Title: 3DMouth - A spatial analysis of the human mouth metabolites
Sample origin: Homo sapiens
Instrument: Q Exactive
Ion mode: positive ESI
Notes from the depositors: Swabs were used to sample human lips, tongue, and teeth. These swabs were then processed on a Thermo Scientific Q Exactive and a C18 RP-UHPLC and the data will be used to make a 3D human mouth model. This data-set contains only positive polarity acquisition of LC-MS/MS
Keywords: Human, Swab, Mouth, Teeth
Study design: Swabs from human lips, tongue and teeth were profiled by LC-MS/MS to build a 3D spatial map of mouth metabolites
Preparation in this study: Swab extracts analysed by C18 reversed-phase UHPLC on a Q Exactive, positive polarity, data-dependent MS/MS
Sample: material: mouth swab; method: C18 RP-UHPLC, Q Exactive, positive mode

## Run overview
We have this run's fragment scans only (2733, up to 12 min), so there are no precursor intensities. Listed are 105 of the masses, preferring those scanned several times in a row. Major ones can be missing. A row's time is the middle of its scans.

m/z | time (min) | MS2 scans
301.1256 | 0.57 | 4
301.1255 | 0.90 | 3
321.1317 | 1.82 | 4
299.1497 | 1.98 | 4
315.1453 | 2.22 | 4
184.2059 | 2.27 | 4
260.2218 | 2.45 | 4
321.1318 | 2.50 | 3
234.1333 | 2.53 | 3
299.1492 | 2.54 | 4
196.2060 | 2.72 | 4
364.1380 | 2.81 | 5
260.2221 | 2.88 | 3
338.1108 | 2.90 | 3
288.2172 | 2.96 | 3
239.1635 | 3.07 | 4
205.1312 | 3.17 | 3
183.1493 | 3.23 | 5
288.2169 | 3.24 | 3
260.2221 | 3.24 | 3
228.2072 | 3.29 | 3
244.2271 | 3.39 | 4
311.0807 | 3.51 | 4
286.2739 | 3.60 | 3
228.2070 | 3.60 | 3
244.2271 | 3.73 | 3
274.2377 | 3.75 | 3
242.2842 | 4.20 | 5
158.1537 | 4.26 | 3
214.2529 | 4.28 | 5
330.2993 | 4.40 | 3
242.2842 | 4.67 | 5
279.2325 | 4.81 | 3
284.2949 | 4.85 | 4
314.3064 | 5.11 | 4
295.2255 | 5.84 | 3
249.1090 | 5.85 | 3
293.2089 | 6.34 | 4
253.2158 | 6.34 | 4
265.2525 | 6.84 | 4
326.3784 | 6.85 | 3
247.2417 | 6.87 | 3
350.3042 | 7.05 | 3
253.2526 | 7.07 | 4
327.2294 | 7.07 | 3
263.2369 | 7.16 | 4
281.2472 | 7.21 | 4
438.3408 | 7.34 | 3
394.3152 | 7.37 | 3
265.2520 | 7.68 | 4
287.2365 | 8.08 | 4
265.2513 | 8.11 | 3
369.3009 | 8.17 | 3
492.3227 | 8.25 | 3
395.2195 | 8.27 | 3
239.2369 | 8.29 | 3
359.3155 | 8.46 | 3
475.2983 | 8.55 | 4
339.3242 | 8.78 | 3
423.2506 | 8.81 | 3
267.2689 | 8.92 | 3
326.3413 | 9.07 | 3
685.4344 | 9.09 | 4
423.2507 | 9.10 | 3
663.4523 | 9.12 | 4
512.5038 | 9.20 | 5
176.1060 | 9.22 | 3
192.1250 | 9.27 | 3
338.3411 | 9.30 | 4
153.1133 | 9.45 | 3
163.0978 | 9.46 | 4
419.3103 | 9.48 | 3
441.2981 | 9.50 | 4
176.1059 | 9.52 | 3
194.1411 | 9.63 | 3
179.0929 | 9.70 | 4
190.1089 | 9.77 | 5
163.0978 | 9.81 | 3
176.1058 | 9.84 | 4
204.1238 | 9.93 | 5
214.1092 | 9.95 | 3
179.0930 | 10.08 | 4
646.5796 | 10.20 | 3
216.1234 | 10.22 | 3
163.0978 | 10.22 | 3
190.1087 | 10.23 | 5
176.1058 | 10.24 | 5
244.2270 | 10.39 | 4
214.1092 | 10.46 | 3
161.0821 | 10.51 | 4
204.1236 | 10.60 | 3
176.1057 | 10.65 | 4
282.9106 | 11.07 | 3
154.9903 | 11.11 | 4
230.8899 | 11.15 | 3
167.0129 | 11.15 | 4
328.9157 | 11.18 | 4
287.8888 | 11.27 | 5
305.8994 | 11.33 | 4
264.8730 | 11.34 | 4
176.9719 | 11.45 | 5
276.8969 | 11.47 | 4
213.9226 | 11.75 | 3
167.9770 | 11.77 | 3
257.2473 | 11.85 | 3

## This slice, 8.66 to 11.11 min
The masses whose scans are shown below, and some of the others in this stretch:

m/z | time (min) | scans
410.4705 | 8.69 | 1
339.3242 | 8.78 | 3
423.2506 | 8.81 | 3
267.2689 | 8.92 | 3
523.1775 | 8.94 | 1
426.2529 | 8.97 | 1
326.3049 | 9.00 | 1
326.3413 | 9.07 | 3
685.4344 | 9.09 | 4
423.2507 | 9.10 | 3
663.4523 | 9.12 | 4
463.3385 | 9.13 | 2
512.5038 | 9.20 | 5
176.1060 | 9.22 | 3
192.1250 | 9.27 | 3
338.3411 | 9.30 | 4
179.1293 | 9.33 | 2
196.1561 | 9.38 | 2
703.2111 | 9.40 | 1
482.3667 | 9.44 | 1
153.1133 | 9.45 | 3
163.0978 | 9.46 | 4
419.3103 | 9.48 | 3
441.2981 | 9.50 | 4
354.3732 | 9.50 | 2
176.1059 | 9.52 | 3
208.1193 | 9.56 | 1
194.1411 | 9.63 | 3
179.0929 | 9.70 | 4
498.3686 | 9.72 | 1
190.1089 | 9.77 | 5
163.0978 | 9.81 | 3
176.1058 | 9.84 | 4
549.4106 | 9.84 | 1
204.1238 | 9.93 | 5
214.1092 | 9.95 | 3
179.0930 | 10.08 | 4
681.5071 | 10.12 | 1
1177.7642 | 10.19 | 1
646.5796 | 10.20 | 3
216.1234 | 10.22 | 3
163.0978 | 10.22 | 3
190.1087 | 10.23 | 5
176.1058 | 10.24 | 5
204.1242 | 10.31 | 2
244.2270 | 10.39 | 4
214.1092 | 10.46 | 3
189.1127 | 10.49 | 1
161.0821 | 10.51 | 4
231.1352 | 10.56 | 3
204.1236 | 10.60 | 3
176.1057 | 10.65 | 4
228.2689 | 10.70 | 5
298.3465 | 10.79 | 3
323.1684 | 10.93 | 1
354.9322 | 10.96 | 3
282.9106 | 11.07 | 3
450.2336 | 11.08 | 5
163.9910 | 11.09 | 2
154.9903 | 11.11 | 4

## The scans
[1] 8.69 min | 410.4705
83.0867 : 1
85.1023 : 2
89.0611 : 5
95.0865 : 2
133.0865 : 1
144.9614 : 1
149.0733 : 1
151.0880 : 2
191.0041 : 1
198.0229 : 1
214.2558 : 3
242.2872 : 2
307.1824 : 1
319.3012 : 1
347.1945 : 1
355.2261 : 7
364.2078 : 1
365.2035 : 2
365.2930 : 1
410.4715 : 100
By mass alone: 95.0865 C7H11+, 89.0611 C4H9O2+, 85.1023 C6H13+, 83.0867 C6H11+.

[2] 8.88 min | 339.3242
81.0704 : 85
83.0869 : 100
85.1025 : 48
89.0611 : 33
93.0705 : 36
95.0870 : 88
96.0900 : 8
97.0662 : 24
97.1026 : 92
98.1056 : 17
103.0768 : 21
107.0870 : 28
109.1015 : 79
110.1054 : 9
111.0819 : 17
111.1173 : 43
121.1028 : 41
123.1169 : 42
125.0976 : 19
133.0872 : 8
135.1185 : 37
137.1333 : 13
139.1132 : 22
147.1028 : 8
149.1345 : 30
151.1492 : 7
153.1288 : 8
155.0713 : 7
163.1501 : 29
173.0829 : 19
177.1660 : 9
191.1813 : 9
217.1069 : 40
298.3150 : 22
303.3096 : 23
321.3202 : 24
Ion C22H43O2+, likely [M+H]+ of C22H42O2; structure open.
Assigned peaks: 177.1660 C13H21+; 163.1501 C12H19+; 153.1288 C10H17O+; 151.1492 C11H19+; 149.1345 C11H17+; 139.1132 C9H15O+; 137.1333 C10H17+; 135.1185 C10H15+; 125.0976 C8H13O+; 123.1169 C9H15+; 121.1028 C9H13+; 111.1173 C8H15+; 111.0819 C7H11O+; 109.1015 C8H13+; 107.0870 C8H11+; 103.0768 C5H11O2+; 97.1026 C7H13+; 97.0662 C6H9O+; 95.0870 C7H11+; 93.0705 C7H9+; 85.1025 C6H13+; 83.0869 C6H11+; 81.0704 C6H9+

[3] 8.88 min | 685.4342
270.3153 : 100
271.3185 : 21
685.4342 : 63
Ion formula C42H63NaO4P+; adduct and structure open. This ion alone may not settle the call. Some main peaks are unassigned, so the spectrum may be mixed.

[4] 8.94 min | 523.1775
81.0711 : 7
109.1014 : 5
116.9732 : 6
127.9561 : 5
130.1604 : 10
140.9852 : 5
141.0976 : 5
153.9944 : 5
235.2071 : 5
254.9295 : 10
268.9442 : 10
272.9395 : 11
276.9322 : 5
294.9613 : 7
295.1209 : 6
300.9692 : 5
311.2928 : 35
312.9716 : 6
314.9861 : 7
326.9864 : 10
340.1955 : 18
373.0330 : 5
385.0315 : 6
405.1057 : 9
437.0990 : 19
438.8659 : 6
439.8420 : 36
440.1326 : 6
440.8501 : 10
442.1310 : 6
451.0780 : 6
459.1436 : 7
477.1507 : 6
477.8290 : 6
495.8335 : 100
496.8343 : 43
By mass alone: 130.1604 C8H20N+, 81.0711 C6H9+.

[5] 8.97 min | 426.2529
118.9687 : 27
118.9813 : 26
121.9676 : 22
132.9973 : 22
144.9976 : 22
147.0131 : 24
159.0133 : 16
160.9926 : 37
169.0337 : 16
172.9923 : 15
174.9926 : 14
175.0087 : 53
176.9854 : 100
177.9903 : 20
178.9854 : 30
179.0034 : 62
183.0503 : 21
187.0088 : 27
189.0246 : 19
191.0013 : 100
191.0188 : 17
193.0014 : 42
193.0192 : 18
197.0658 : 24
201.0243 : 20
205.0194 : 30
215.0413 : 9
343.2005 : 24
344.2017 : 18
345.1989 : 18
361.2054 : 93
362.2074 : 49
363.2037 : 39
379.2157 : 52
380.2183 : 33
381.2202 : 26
Reads as calcium adduct ion (CaC17H39N4O4Na+).

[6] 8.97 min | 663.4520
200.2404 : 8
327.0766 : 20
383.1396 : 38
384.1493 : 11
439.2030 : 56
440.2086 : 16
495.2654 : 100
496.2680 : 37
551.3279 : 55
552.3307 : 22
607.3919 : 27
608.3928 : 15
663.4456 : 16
C42H63O4P, seen as [M+H]+. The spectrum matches Tris(2,4-di-tert-butylphenyl)phosphate, CC(C)(C)c1ccc(OP(=O)(Oc2ccc(C(C)(C)C)cc2C(C)(C)C)Oc2ccc(C(C)(C)C)cc2C(C)(C)C)c(C(C)(C)C)c1 (MSI level 2). Stereochemistry is not determined. Class: Organic acids and derivatives / Organic phosphoric acids and derivatives.
Assigned peaks: 607.3919 C38H56O4P+ (C4H8 lost); 551.3279 C34H48O4P+; 495.2654 C30H40O4P+; 439.2030 C26H32O4P+; 383.1396 C22H24O4P+; 327.0766 C18H16O4P+

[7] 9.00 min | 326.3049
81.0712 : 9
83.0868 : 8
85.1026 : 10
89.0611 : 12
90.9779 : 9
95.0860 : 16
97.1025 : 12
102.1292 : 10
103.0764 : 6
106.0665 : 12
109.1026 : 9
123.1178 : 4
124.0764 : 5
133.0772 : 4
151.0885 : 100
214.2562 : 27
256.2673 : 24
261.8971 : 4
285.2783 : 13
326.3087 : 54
Ion C20H40NO2+, likely [M+H]+ of C20H39NO2; structure open.

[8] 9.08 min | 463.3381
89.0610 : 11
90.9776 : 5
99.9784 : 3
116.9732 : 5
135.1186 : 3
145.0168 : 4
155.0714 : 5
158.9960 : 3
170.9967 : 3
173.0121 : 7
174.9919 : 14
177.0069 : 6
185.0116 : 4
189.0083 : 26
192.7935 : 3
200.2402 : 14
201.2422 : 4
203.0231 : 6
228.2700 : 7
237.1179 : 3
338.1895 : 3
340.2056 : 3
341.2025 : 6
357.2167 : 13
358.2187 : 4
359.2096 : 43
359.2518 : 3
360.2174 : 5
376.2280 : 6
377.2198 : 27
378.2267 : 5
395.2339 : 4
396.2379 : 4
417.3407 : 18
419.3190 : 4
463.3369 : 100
By mass alone: 135.1186 C10H15+, 89.0610 C4H9O2+.

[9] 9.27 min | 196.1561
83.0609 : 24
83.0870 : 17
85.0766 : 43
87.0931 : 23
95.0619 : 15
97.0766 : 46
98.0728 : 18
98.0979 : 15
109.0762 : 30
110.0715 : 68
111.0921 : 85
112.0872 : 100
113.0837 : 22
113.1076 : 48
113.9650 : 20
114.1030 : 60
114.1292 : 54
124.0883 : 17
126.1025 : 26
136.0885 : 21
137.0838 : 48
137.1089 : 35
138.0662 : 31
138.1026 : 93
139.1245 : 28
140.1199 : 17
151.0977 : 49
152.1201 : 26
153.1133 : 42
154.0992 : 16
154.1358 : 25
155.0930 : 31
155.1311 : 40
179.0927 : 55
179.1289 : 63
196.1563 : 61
Ion formula probably C9H18N5+.
Assigned peaks: 196.1563 precursor; 179.1289 C9H15N4+ (NH3 lost); 155.1311 C7H15N4+ (C2H3N lost); 154.1358 C8H16N3+ (CH2N2 lost); 153.1133 C7H13N4+ (C2H5N lost); 152.1201 C8H14N3+ (CH4N2 lost); 151.0977 C7H11N4+ (C2H7N lost); 140.1199 C7H14N3+ (C2H4N2 lost); 139.1245 C8H15N2+ (CH3N3 lost); 138.1026 C7H12N3+ (C2H6N2 lost); 137.1089 C8H13N2+ (CH5N3 lost); 137.0838 C6H9N4+ (C3H9N lost); 136.0885 C7H10N3+ (C2H8N2 lost); 126.1025 C6H12N3+ (C3H6N2 lost); 124.0883 C6H10N3+ (C3H8N2 lost); 114.1292 C7H16N+ (C2H2N4 lost); 114.1030 C5H12N3+ (C4H6N2 lost); 113.1076 C6H13N2+ (C3H5N3 lost); 113.0837 C4H9N4+ (C5H9N lost); 112.0872 C5H10N3+ (C4H8N2 lost); 111.0921 C6H11N2+ (C3H7N3 lost); 110.0715 C5H8N3+ (C4H10N2 lost); 109.0762 C6H9N2+ (C3H9N3 lost); 98.0979 C6H12N+ (C3H6N4 lost); 98.0728 C4H8N3+ (C5H10N2 lost); 97.0766 C5H9N2+ (C4H9N3 lost); 95.0619 C5H7N2+; 87.0931 C4H11N2+; 85.0766 C4H9N2+; 83.0870 C6H11+; 83.0609 C4H7N2+

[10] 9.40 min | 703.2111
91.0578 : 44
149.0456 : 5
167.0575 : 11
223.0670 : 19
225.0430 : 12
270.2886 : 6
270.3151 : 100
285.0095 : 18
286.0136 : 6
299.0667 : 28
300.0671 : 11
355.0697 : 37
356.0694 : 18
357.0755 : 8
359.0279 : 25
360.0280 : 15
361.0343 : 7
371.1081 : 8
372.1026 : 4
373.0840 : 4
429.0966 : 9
Reads as siloxane background ion.

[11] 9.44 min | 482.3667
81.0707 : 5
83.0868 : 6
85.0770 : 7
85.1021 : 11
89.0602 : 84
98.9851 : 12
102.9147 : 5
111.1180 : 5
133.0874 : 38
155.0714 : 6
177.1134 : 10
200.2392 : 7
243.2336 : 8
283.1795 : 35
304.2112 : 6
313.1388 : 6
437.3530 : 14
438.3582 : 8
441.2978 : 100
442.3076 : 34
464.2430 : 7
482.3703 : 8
Ion formula probably C24H52NO8+. A better scan would help confirm this. Some main peaks are unassigned, so the spectrum may be mixed.

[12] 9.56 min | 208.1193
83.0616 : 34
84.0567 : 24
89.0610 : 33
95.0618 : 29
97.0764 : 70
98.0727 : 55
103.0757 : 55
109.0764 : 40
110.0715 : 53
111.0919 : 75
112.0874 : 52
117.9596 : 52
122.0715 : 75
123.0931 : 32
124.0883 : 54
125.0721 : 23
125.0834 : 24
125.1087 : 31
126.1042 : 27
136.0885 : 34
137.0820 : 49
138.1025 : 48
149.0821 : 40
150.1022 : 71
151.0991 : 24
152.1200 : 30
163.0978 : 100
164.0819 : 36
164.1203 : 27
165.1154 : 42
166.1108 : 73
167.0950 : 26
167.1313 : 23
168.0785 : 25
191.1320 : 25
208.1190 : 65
Ion formula C9H14N5O+; adduct and structure open. This ion alone may not settle the call.
Assigned peaks: 208.1190 precursor; 165.1154 C8H13N4+ (HNCO lost); 164.0819 C8H10N3O+ (CH4N2 lost); 163.0978 C8H11N4+ (CH3NO lost); 152.1200 C8H14N3+ (CN2O lost); 151.0991 C7H11N4+ (C2H3NO lost); 150.1022 C8H12N3+ (CH2N2O lost); 149.0821 C7H9N4+ (C2H5NO lost); 138.1025 C7H12N3+ (C2H2N2O lost); 137.0820 C6H9N4+ (C3H5NO lost); 136.0885 C7H10N3+ (C2H4N2O lost); 125.1087 C7H13N2+ (C2HN3O lost); 125.0834 C5H9N4+ (C4H5NO lost); 125.0721 C6H9N2O+ (C3H5N3 lost); 124.0883 C6H10N3+ (C3H4N2O lost); 123.0931 C7H11N2+ (C2H3N3O lost); 122.0715 C6H8N3+ (C3H6N2O lost); 112.0874 C5H10N3+ (C4H4N2O lost); 111.0919 C6H11N2+ (C3H3N3O lost); 110.0715 C5H8N3+ (C4H6N2O lost); 109.0764 C6H9N2+ (C3H5N3O lost); 98.0727 C4H8N3+; 97.0764 C5H9N2+; 95.0618 C5H7N2+; 84.0567 C3H6N3+; 83.0616 C4H7N2+

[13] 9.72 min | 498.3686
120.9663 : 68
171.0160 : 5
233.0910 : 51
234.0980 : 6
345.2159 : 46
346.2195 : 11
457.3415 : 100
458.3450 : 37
Ion formula C26H54NNaO4P+; adduct and structure open. This ion alone may not settle the call.
Assigned peaks: 457.3415 C24H51NaO4P+ (C2H3N lost); 345.2159 C16H35NaO4P+; 233.0910 C8H19NaO4P+

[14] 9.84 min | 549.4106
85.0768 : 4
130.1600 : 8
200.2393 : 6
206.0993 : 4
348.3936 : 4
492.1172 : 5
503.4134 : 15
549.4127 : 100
By mass alone: 130.1600 C8H20N+, 85.0768 C4H9N2+.

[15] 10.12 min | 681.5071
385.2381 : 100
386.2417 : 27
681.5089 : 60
Candidate ion formulas, none certain: C36H74O9P+ 0.24.

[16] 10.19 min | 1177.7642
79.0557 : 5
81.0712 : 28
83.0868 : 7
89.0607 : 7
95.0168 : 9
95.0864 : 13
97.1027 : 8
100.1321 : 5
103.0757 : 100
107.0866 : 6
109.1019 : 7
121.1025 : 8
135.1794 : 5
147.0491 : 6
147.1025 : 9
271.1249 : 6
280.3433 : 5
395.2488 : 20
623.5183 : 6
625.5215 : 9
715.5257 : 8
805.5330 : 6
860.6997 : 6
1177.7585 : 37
By mass alone: 121.1025 C9H13+, 109.1019 C8H13+, 107.0866 C8H11+, 97.1027 C7H13+, 95.0864 C7H11+, 89.0607 C4H9O2+, 83.0868 C6H11+, 81.0712 C6H9+, 79.0557 C6H7+.

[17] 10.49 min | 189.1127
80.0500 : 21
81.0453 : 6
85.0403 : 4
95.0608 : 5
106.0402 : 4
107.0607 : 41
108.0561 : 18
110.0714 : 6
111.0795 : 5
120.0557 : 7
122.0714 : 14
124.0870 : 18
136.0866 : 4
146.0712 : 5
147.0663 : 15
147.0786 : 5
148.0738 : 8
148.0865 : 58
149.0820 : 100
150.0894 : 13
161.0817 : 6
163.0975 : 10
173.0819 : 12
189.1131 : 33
Ion formula probably C10H13N4+.
Assigned peaks: 189.1131 precursor; 173.0819 C9H9N4+ (CH4 lost); 163.0975 C8H11N4+ (C2H2 lost); 161.0817 C8H9N4+ (C2H4 lost); 149.0820 C7H9N4+ (C3H4 lost); 148.0865 C8H10N3+ (C2H3N lost); 147.0663 C7H7N4+ (C3H6 lost); 146.0712 C8H8N3+ (C2H5N lost); 136.0866 C7H10N3+ (C3H3N lost); 124.0870 C6H10N3+ (C4H3N lost); 122.0714 C6H8N3+ (C4H5N lost); 120.0557 C6H6N3+ (C4H7N lost); 110.0714 C5H8N3+ (C5H5N lost); 108.0561 C5H6N3+ (C5H7N lost); 107.0607 C6H7N2+ (C4H6N2 lost); 106.0402 C5H4N3+ (C5H9N lost); 95.0608 C5H7N2+ (C5H6N2 lost); 81.0453 C4H5N2+; 80.0500 C5H6N+

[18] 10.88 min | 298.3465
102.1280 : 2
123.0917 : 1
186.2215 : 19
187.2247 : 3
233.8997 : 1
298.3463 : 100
Ion formula C20H44N+; adduct and structure open. Class: Organonitrogen compounds.
Assigned peaks: 298.3463 precursor; 186.2215 C12H28N+; 102.1280 C6H16N+

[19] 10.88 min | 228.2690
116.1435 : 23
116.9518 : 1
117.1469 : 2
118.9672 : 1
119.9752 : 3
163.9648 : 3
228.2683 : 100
Ion formula C15H34N+; adduct and structure open. Class: Organonitrogen compounds.
Assigned peaks: 228.2683 precursor; 116.1435 C7H18N+

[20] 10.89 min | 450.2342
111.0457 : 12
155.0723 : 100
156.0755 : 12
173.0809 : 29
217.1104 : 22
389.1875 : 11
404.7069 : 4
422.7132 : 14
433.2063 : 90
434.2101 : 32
Ion formula C20H36NO10+; adduct and structure open. Class: Carboxylic acids and derivatives.
Assigned peaks: 433.2063 C20H33O10+ (NH3 lost); 173.0809 C8H13O4+; 155.0723 C8H11O3+; 111.0457 C6H7O2+

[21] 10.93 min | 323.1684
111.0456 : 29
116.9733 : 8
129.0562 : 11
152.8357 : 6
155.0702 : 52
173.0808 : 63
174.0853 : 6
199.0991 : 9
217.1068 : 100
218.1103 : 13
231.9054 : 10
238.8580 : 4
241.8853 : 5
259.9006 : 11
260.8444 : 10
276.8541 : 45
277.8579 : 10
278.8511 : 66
Ion formula C14H27O8+; adduct and structure open.
Assigned peaks: 217.1068 C10H17O5+; 173.0808 C8H13O4+; 155.0702 C8H11O3+; 129.0562 C6H9O3+; 111.0456 C6H7O2+

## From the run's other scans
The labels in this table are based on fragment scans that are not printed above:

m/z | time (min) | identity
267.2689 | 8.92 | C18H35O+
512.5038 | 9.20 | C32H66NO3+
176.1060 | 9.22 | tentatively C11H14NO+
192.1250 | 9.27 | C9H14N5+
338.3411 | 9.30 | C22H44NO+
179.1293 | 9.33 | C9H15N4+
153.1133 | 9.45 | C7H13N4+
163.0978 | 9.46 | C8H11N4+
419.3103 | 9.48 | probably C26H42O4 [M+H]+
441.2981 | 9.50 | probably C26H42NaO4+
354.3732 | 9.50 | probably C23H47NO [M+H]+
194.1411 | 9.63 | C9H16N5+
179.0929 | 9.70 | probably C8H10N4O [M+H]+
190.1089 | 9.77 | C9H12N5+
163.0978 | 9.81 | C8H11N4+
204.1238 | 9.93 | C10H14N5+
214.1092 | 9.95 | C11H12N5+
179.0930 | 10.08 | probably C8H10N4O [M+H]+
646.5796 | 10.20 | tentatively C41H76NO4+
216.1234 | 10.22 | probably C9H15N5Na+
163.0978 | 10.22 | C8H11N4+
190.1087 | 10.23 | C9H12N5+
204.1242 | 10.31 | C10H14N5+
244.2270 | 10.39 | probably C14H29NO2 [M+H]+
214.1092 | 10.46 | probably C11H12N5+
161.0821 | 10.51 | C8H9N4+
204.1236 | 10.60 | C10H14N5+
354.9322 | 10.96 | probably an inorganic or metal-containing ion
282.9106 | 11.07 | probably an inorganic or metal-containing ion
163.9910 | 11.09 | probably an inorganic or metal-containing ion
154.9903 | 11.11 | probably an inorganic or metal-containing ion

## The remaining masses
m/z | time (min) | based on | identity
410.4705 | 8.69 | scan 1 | unlabelled
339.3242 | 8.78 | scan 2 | probably C22H42O2 [M+H]+
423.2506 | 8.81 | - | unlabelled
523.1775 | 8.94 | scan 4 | unlabelled
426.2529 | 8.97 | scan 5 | probably a calcium adduct ion
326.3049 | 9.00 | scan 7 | probably C20H39NO2 [M+H]+
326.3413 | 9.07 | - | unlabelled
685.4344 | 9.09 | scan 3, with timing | probably [M+Na]+ of the molecule that gives 663.4523 (putatively Tris(2,4-di-tert-butylphenyl)phosphate), usually a lab contaminant
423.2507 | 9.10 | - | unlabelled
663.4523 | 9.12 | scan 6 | putatively Tris(2,4-di-tert-butylphenyl)phosphate, C42H63O4P [M+H]+, usually a lab contaminant
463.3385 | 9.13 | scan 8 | unlabelled
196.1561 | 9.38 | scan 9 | tentatively C9H18N5+
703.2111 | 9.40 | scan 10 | probably a siloxane background ion
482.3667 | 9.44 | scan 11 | tentatively C24H52NO8+ (the spectrum may be mixed)
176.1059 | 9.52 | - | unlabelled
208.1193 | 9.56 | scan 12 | probably C9H14N5O+
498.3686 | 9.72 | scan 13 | probably C26H54NNaO4P+
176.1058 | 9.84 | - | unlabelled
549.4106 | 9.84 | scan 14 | unlabelled
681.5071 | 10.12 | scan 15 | unlabelled
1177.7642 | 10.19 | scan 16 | unlabelled
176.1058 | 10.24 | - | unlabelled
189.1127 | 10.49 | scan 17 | tentatively C10H13N4+
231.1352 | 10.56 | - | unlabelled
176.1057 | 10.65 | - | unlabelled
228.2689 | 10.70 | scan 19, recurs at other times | C15H34N+ (perhaps background, or a peak's tail)
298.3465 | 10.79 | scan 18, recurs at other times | C20H44N+ (perhaps background, or a peak's tail)
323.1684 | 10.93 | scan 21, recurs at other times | C14H27O8+ (perhaps background, or a peak's tail)
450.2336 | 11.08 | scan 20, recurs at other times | C20H36NO10+ (perhaps background, or a peak's tail)

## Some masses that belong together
- At 9.12 min, 2 masses probably come from one molecule, putatively Tris(2,4-di-tert-butylphenyl)phosphate (C42H63O4P), usually a lab contaminant: 663.4523 [M+H]+ and 685.4344 [M+Na]+.